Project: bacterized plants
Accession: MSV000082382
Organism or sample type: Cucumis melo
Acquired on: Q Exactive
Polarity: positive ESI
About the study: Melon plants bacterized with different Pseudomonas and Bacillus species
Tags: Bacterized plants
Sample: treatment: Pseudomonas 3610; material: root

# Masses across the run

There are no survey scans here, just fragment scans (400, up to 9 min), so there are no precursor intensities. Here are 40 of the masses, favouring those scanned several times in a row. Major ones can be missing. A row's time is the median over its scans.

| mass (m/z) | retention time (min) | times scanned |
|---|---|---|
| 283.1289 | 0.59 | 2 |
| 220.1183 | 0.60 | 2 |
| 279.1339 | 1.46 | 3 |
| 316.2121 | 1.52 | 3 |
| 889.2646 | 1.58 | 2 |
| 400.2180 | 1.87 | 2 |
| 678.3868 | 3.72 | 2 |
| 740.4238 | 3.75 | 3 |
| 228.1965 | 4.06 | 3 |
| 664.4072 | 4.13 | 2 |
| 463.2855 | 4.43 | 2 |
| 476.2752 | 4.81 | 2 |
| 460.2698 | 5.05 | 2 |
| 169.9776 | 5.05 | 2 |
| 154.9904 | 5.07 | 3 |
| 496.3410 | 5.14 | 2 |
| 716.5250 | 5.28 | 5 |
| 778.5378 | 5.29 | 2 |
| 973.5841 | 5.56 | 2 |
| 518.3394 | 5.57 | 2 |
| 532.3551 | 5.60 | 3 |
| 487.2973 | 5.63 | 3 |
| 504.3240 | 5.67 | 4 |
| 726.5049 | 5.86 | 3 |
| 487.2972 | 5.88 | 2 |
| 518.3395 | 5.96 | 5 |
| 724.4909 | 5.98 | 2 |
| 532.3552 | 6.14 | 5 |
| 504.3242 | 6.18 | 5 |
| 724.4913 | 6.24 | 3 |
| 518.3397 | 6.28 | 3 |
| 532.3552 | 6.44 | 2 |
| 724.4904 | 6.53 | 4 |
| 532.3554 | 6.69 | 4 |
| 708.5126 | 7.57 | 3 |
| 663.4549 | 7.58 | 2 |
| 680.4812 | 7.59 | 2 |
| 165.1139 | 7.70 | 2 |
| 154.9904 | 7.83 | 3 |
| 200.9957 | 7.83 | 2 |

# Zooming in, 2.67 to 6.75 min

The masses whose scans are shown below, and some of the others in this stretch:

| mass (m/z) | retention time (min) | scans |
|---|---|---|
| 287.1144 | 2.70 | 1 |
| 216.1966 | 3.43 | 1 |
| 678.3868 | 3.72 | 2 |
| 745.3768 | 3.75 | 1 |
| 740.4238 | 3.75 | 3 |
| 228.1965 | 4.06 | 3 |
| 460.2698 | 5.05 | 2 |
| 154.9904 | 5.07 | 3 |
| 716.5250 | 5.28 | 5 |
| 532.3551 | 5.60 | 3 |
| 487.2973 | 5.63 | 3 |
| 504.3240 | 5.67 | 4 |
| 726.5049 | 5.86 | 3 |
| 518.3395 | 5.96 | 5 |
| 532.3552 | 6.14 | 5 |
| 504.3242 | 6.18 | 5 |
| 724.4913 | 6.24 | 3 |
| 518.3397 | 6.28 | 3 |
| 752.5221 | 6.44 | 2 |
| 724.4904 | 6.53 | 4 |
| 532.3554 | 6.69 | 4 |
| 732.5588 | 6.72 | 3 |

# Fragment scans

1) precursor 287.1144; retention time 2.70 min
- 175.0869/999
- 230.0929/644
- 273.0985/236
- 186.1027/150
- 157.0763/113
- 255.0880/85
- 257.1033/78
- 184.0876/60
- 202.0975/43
Likely formula C14H14N4O3 ([M+H]+, ion C14H15N4O3+). Estimated probability 0.96. Class: Pteridines and derivatives.
Peak assignments: 273.0985: C13H13N4O3+ (CH2 lost); 257.1033: C13H13N4O2+ (CH2O lost); 255.0880: C13H11N4O2+ (CH4O lost); 230.0929: C12H12N3O2+ (C2H3NO lost); 202.0975: C11H12N3O+ (C3H3NO2 lost); 186.1027: C11H12N3+; 184.0876: C11H10N3+; 175.0869: C10H11N2O+; 157.0763: C10H9N2+
Ranked candidates for C14H14N4O3 [M+H]+: 10-(methoxymethyl)-7,8-dimethylbenzo[g]pteridine-2,4-dione, COCn1c2nc(=O)[nH]c(=O)c-2nc2cc(C)c(C)cc21 0.32; 10-(2-hydroxyethyl)-7,8-dimethylbenzo[g]pteridine-2,4-dione, Cc1cc2nc3c(=O)[nH]c(=O)nc-3n(CCO)c2cc1C 0.08; COCn1c(=O)nc(O)c2nc3cc(C)c(C)cc3nc21 (in silico) 0.04; Cc1cc2c(cc1C)[n+]([O-])c1c(=O)n(C)c(=O)nc-1n2C 0.03; something else 0.53

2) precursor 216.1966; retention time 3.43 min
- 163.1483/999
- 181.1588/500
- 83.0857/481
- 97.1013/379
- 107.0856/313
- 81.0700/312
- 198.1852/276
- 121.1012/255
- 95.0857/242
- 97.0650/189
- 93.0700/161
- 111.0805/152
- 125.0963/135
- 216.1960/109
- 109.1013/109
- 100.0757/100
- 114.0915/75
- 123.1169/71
The ion is C12H26NO2+. Estimated probability 1.00.
Peak assignments: 216.1960: precursor; 198.1852: C12H24NO+ (H2O lost); 181.1588: C12H21O+ (H2O + NH3 lost); 163.1483: C12H19+ (2 H2O + NH3 lost); 123.1169: C9H15+; 121.1012: C9H13+; 114.0915: C6H12NO+; 111.0805: C7H11O+; 109.1013: C8H13+; 107.0856: C8H11+; 100.0757: C5H10NO+; 97.1013: C7H13+; 97.0650: C6H9O+; 95.0857: C7H11+; 93.0700: C7H9+; 83.0857: C6H11+; 81.0700: C6H9+

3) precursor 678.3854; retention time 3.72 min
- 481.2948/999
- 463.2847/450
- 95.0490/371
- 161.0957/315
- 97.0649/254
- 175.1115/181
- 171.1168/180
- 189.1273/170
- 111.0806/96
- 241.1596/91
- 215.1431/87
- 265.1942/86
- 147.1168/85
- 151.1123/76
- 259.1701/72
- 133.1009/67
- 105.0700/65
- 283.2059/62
The ion is C36H56NO11+. Estimated probability 0.99. Class: Steroids and steroid derivatives.
Peak assignments: 481.2948: C30H41O5+; 283.2059: C20H27O+; 265.1942: C20H25+; 259.1701: C17H23O2+; 241.1596: C17H21O+; 215.1431: C15H19O+; 189.1273: C13H17O+; 175.1115: C12H15O+; 171.1168: C13H15+; 161.0957: C11H13O+; 151.1123: C10H15O+; 147.1168: C11H15+; 133.1009: C10H13+; 111.0806: C7H11O+; 105.0700: C8H9+; 97.0649: C6H9O+; 95.0490: C6H7O+

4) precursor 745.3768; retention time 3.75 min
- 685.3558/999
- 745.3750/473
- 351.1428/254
Likely formula C38H58O13 ([M+Na]+, ion C38H58NaO13+). Estimated probability 0.98.
Peak assignments: 745.3750: precursor; 685.3558: C36H54NaO11+ (C2H4O2 lost)

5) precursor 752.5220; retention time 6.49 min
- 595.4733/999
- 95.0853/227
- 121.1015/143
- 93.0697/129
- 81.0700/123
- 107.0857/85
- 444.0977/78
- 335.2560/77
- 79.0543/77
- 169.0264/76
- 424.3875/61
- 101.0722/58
The ion is C42H75NO8P+. Estimated probability 0.91.
Peak assignments: 595.4733: C39H63O4+; 169.0264: C4H10O5P+; 121.1015: C9H13+; 107.0857: C8H11+; 95.0853: C7H11+; 93.0697: C7H9+; 81.0700: C6H9+; 79.0543: C6H7+

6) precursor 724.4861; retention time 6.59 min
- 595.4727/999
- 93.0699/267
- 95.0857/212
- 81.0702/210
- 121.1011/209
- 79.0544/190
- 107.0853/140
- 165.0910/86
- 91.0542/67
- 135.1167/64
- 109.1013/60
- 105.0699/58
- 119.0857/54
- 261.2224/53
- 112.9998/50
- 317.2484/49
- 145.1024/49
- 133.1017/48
Ion formula probably C38H72NNaO8P+. This ion alone may not settle the call. Estimated probability 0.78.
Peak assignments: 317.2484: C21H33O2+; 261.2224: C18H29O+; 165.0910: C10H13O2+; 135.1167: C10H15+; 133.1017: C10H13+; 121.1011: C9H13+; 119.0857: C9H11+; 109.1013: C8H13+; 107.0853: C8H11+; 105.0699: C8H9+; 95.0857: C7H11+; 93.0699: C7H9+; 91.0542: C7H7+; 81.0702: C6H9+; 79.0544: C6H7+

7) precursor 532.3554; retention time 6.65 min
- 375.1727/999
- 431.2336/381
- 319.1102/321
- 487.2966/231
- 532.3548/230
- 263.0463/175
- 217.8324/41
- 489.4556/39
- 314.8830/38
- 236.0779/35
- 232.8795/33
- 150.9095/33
Mass differences fit C2H7N to 487.2966. Candidate ion formulas, none certain: C31H51NO4P+, score 0.32.

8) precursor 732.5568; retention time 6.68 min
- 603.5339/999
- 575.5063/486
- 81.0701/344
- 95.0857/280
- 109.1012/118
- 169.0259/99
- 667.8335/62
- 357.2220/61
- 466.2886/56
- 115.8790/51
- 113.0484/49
Likely formula C40H75O8P ([M+NH4]+, ion C40H79NO8P+). This scan alone may not settle the call. Estimated probability 0.77.
Peak assignments: 603.5339: C39H71O4+; 575.5063: C37H67O4+; 357.2220: C26H29O+; 169.0259: C4H10O5P+; 109.1012: C8H13+; 95.0857: C7H11+; 81.0701: C6H9+
Ranked candidates for C40H75O8P [M+NH4]+: CCCCCC=CCC=CCCCCCCCC(=O)OC(COC(=O)CCCCCCCCCCCCCCC)COP(=O)(O)OCCC 0.25; CCCCCC=CCC=CCCCCCCCCCC(=O)OC(COC(=O)CCCCCCCCCCCCCCC)COP(=O)(O)OC 0.11; CCCCCCCCC=CCCCCCCCC(=O)OCC(COP(=O)(O)OC)OC(=O)CCCCCCCC=CCCCCCCCC 0.08; something else 0.56

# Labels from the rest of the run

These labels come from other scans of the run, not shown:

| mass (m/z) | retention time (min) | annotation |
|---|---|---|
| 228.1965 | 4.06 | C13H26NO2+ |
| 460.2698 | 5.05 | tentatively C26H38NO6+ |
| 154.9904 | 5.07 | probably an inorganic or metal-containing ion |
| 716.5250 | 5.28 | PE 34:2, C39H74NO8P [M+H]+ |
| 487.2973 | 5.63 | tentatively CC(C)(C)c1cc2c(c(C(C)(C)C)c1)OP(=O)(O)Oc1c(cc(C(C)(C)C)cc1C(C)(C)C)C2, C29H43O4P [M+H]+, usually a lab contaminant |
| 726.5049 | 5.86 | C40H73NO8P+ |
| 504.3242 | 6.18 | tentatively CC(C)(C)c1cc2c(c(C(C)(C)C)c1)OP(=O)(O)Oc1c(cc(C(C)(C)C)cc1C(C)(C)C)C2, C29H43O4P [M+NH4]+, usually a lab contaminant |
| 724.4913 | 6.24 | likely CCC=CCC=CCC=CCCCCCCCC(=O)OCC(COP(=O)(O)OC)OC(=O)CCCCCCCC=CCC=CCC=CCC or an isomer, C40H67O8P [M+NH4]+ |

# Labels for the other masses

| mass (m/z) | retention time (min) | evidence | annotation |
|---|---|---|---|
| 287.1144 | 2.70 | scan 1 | probably C14H14N4O3 [M+H]+ |
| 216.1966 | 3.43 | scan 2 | C12H26NO2+ |
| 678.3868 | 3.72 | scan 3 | C36H56NO11+ |
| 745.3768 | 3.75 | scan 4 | probably C38H58O13 [M+Na]+ |
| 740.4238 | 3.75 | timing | probably [M+NH4]+ of the molecule that gives 745.3768 (C38H58O13) |
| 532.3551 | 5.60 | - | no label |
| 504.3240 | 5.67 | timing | probably [M+NH4]+ of the molecule that gives 487.2973 (C29H43O4P), usually a lab contaminant |
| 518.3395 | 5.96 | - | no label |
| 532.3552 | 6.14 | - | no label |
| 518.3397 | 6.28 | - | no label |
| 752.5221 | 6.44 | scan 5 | C42H75NO8P+ |
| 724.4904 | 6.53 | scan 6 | tentatively C38H72NNaO8P+ |
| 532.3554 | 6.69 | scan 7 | no label |
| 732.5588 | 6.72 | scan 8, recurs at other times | probably C40H75O8P [M+NH4]+ (perhaps background, or a peak's tail) |

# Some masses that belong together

- At 3.75 min, 2 masses probably come from one molecule, C38H58O13: 745.3768 [M+Na]+ and 740.4238 [M+NH4]+.
- At 5.63 min, 2 masses probably come from one molecule, tentatively CC(C)(C)c1cc2c(c(C(C)(C)C)c1)OP(=O)(O)Oc1c(cc(C(C)(C)C)cc1C(C)(C)C)C2 (C29H43O4P), usually a lab contaminant: 487.2973 [M+H]+ and 504.3240 [M+NH4]+.